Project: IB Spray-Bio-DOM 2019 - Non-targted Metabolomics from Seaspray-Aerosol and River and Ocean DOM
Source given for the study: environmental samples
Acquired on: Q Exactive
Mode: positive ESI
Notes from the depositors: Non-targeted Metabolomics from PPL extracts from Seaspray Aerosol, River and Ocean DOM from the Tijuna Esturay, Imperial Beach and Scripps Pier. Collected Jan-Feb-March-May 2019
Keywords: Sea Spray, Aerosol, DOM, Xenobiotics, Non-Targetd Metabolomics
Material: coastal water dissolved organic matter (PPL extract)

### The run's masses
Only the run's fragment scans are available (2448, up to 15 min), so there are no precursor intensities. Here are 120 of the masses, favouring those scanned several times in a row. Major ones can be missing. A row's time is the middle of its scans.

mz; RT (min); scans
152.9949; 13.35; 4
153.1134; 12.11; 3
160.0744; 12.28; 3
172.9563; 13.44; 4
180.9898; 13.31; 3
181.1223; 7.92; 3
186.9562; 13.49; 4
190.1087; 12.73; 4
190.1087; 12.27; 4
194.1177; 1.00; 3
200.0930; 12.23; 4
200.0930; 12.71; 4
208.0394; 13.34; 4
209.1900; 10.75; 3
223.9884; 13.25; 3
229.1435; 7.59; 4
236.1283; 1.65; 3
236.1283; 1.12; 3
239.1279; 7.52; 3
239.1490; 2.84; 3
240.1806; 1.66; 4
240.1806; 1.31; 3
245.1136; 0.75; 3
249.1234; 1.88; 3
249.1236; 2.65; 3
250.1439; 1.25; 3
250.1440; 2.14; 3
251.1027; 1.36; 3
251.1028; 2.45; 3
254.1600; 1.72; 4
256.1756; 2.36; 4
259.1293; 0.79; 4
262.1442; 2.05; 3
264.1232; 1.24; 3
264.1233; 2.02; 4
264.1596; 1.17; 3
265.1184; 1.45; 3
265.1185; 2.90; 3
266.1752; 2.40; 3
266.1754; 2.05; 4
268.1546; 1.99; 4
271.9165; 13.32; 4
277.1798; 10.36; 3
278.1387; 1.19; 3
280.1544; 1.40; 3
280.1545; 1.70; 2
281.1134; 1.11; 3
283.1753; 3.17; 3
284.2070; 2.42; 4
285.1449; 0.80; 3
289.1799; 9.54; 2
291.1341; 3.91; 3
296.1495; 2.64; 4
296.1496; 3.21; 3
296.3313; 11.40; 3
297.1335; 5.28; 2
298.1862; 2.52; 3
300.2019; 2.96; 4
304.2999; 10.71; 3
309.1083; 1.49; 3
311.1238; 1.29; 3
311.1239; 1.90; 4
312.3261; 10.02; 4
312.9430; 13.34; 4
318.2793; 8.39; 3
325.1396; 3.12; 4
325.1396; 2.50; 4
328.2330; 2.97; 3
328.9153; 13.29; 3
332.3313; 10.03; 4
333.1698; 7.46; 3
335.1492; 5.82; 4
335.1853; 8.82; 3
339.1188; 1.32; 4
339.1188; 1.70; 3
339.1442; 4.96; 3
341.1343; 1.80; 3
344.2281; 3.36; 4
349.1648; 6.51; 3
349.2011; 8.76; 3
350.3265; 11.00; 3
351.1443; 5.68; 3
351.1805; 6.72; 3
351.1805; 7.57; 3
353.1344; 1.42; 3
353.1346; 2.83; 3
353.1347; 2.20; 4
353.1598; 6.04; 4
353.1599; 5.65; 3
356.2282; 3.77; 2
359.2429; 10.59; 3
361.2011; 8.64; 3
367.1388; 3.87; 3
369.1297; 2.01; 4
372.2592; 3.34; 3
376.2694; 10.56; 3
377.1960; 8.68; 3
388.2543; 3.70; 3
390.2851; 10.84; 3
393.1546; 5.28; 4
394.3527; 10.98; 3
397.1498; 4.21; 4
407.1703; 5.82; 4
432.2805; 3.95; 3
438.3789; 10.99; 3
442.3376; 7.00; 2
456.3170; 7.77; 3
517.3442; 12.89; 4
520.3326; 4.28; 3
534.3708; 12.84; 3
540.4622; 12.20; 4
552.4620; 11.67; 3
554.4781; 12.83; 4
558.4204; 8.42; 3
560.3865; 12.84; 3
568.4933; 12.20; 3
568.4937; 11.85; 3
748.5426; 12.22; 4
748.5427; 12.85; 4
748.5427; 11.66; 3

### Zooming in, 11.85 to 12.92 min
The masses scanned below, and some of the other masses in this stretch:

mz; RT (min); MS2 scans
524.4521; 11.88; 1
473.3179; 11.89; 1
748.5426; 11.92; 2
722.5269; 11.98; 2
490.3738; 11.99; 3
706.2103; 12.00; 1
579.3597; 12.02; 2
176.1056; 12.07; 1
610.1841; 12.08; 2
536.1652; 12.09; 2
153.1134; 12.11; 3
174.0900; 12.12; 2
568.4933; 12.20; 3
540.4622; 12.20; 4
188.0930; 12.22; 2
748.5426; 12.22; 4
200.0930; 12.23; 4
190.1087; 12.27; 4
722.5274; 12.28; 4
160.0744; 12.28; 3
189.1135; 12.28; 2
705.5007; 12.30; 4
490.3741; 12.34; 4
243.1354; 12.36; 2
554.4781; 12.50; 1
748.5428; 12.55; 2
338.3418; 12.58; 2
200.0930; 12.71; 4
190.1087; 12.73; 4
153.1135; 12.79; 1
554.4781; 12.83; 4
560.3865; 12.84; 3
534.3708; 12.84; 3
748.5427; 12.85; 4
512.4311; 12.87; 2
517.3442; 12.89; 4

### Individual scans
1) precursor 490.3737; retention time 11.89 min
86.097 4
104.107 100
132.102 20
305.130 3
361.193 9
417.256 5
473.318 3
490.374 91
Likely LDGCC 16:0, CCCCCCCCCCCCCCCC(=O)OCC(O)COC(OCC[N+](C)(C)C)C(=O)[O-] or a close isomer (C26H51NO7, [M+H]+).
Fragment ions: 104.107: C5H14NO+ | 132.102: C6H14NO2+ | 490.374: precursor

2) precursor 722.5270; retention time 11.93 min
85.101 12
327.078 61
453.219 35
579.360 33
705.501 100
Ion formula probably C45H73NO4P+.
Fragment ions: 85.101: C6H13+ | 327.078: C18H16O4P+ | 453.219: C27H34O4P+ | 579.360: C36H52O4P+ | 705.501: C45H70O4P+ loss of NH3
Ranked candidates for C45H69O4P [M+NH4]+: tris(4-nonylphenyl) phosphate, CCCCCCCCCc1ccc(OP(=O)(Oc2ccc(CCCCCCCCC)cc2)Oc2ccc(CCCCCCCCC)cc2)cc1 (20%) | tris(2-nonylphenyl) phosphate, CCCCCCCCCc1ccccc1OP(=O)(Oc1ccccc1CCCCCCCCC)Oc1ccccc1CCCCCCCCC (5%) | (3-nonylphenyl) bis(4-nonylphenyl) phosphate, CCCCCCCCCc1ccc(OP(=O)(Oc2ccc(CCCCCCCCC)cc2)Oc2cccc(CCCCCCCCC)c2)cc1 (3%) | CC(C)CCCCCCc1ccc(OP(=O)(Oc2ccc(CCCCCCC(C)C)cc2)Oc2ccc(CCCCCCC(C)C)cc2)cc1 (in silico) (3%) | none of these (69%)

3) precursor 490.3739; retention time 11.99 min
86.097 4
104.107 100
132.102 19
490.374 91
Likely LDGCC 16:0, CCCCCCCCCCCCCCCC(=O)OCC(O)COC(OCC[N+](C)(C)C)C(=O)[O-] or a close isomer (C26H51NO7, [M+H]+).
Fragment ions: 104.107: C5H14NO+ | 132.102: C6H14NO2+ | 490.374: precursor

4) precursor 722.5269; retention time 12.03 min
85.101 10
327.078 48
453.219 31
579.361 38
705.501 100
Ion formula probably C45H73NO4P+.
Fragment ions: 85.101: C6H13+ | 327.078: C18H16O4P+ | 453.219: C27H34O4P+ | 579.361: C36H52O4P+ | 705.501: C45H70O4P+ loss of NH3
Ranked candidates for C45H69O4P [M+NH4]+: tris(4-nonylphenyl) phosphate, CCCCCCCCCc1ccc(OP(=O)(Oc2ccc(CCCCCCCCC)cc2)Oc2ccc(CCCCCCCCC)cc2)cc1 (20%) | tris(2-nonylphenyl) phosphate, CCCCCCCCCc1ccccc1OP(=O)(Oc1ccccc1CCCCCCCCC)Oc1ccccc1CCCCCCCCC (5%) | (3-nonylphenyl) bis(4-nonylphenyl) phosphate, CCCCCCCCCc1ccc(OP(=O)(Oc2ccc(CCCCCCCCC)cc2)Oc2cccc(CCCCCCCCC)c2)cc1 (3%) | CC(C)CCCCCCc1ccc(OP(=O)(Oc2ccc(CCCCCCC(C)C)cc2)Oc2ccc(CCCCCCC(C)C)cc2)cc1 (in silico) (3%) | none of these (69%)

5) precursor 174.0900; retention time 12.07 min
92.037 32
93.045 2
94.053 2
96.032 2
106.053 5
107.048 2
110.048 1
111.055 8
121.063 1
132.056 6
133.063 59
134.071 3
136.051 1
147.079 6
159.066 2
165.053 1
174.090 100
Fragments with one fitting formula: 134.071 C7H8N3+, 132.056 C7H6N3+.

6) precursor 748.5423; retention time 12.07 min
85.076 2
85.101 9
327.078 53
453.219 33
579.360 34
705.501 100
Fragments with one fitting formula: 85.101 C6H13+. Ranked ion formulas (unconfirmed): C47H75NO4P+, score 0.13.

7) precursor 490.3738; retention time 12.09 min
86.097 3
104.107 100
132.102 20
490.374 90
Likely LDGCC 16:0, CCCCCCCCCCCCCCCC(=O)OCC(O)COC(OCC[N+](C)(C)C)C(=O)[O-] or a close isomer (C26H51NO7, [M+H]+).
Fragment ions: 104.107: C5H14NO+ | 132.102: C6H14NO2+ | 490.374: precursor

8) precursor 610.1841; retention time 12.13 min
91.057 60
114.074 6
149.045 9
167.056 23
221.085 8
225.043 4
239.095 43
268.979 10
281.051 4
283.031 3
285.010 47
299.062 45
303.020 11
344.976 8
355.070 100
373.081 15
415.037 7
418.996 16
Reads as siloxane background ion.

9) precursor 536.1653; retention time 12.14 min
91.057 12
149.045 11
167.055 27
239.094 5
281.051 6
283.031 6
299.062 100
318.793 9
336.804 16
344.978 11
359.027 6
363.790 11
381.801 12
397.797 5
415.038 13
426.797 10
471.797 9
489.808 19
Reads as siloxane background ion.

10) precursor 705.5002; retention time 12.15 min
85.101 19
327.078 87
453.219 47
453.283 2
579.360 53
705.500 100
Ion formula probably C45H70O4P+. Class: Organic phosphoric acids and derivatives.
Fragment ions: 85.101: C6H13+ | 327.078: C18H16O4P+ | 453.219: C27H34O4P+ | 579.360: C36H52O4P+ | 705.500: precursor
Ranked candidates for C45H69O4P [M+H]+: tris(2-nonylphenyl) phosphate, CCCCCCCCCc1ccccc1OP(=O)(Oc1ccccc1CCCCCCCCC)Oc1ccccc1CCCCCCCCC (9%) | tris[2-(7-methyloctyl)phenyl] phosphate, CC(C)CCCCCCc1ccccc1OP(=O)(Oc1ccccc1CCCCCCC(C)C)Oc1ccccc1CCCCCCC(C)C (7%) | tris(4-nonylphenyl) phosphate, CCCCCCCCCc1ccc(OP(=O)(Oc2ccc(CCCCCCCCC)cc2)Oc2ccc(CCCCCCCCC)cc2)cc1 (7%) | CCCCCCC(C)(C)c1ccc(OP(=O)(Oc2ccc(C(C)(C)CCCCCC)cc2)Oc2ccc(C(C)(C)CCCCCC)cc2)cc1 (in silico) (4%) | none of these (73%)

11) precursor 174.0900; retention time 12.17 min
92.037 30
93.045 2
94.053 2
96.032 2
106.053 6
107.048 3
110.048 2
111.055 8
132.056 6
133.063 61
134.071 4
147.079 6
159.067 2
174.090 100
Fragments with one fitting formula: 134.071 C7H8N3+, 132.056 C7H6N3+.

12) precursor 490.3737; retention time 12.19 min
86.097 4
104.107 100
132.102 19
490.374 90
Likely LDGCC 16:0, CCCCCCCCCCCCCCCC(=O)OCC(O)COC(OCC[N+](C)(C)C)C(=O)[O-] or a close isomer (C26H51NO7, [M+H]+).
Fragment ions: 104.107: C5H14NO+ | 132.102: C6H14NO2+ | 490.374: precursor

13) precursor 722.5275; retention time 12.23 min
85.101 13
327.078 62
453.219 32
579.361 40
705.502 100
Ion formula probably C45H73NO4P+.
Fragment ions: 85.101: C6H13+ | 327.078: C18H16O4P+ | 453.219: C27H34O4P+ | 579.361: C36H52O4P+ | 705.502: C45H70O4P+ loss of NH3
Ranked candidates for C45H69O4P [M+NH4]+: tris(4-nonylphenyl) phosphate, CCCCCCCCCc1ccc(OP(=O)(Oc2ccc(CCCCCCCCC)cc2)Oc2ccc(CCCCCCCCC)cc2)cc1 (20%) | tris(2-nonylphenyl) phosphate, CCCCCCCCCc1ccccc1OP(=O)(Oc1ccccc1CCCCCCCCC)Oc1ccccc1CCCCCCCCC (5%) | (3-nonylphenyl) bis(4-nonylphenyl) phosphate, CCCCCCCCCc1ccc(OP(=O)(Oc2ccc(CCCCCCCCC)cc2)Oc2cccc(CCCCCCCCC)c2)cc1 (3%) | CC(C)CCCCCCc1ccc(OP(=O)(Oc2ccc(CCCCCCC(C)C)cc2)Oc2ccc(CCCCCCC(C)C)cc2)cc1 (in silico) (3%) | none of these (69%)

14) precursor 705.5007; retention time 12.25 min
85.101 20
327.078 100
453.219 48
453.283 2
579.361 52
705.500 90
Ion formula probably C45H70O4P+.
Fragment ions: 85.101: C6H13+ | 327.078: C18H16O4P+ | 453.219: C27H34O4P+ | 579.361: C36H52O4P+ | 705.500: precursor
Ranked candidates for C45H69O4P [M+H]+: tris(2-nonylphenyl) phosphate, CCCCCCCCCc1ccccc1OP(=O)(Oc1ccccc1CCCCCCCCC)Oc1ccccc1CCCCCCCCC (9%) | tris[2-(7-methyloctyl)phenyl] phosphate, CC(C)CCCCCCc1ccccc1OP(=O)(Oc1ccccc1CCCCCCC(C)C)Oc1ccccc1CCCCCCC(C)C (7%) | tris(4-nonylphenyl) phosphate, CCCCCCCCCc1ccc(OP(=O)(Oc2ccc(CCCCCCCCC)cc2)Oc2ccc(CCCCCCCCC)cc2)cc1 (7%) | CCCCCCC(C)(C)c1ccc(OP(=O)(Oc2ccc(C(C)(C)CCCCCC)cc2)Oc2ccc(C(C)(C)CCCCCC)cc2)cc1 (in silico) (4%) | none of these (73%)

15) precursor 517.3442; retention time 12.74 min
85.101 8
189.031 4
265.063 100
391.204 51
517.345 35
Ion formula probably C31H50O4P+. Class: Organic phosphoric acids and derivatives.
Fragment ions: 85.101: C6H13+ | 265.063: C13H14O4P+ | 391.204: C22H32O4P+ | 517.345: precursor

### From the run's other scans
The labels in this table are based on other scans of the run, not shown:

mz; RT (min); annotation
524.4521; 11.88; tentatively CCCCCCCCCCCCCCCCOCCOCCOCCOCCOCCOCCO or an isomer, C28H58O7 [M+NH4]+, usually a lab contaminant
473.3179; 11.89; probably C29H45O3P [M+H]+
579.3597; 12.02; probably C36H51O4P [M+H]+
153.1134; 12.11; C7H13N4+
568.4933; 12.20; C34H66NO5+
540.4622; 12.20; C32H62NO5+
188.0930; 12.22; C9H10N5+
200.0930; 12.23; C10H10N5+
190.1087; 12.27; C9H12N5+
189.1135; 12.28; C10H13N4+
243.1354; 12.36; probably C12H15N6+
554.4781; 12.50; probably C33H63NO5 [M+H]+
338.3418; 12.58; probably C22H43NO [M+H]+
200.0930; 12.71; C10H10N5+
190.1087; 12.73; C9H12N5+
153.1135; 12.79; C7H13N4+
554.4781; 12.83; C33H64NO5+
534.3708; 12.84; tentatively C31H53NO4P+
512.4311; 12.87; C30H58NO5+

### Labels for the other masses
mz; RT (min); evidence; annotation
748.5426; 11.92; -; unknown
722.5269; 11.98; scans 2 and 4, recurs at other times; tentatively C45H73NO4P+ (perhaps background, or a peak's tail)
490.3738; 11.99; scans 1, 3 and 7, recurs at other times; likely LDGCC 16:0 or an isomer, C26H51NO7 [M+H]+ (perhaps background, or a peak's tail)
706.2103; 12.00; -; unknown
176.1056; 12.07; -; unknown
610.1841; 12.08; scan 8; probably a siloxane background ion
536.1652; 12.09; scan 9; probably a siloxane background ion
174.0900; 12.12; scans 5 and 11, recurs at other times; unknown (perhaps background, or a peak's tail)
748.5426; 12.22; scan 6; unknown
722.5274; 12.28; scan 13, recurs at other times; tentatively C45H73NO4P+ (perhaps background, or a peak's tail)
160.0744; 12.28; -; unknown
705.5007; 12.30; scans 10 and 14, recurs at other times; tentatively C45H70O4P+ (perhaps background, or a peak's tail)
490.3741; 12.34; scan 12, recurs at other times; likely LDGCC 16:0 or an isomer, C26H51NO7 [M+H]+ (perhaps background, or a peak's tail)
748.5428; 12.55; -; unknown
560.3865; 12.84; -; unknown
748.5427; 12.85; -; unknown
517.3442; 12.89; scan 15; tentatively C31H50O4P+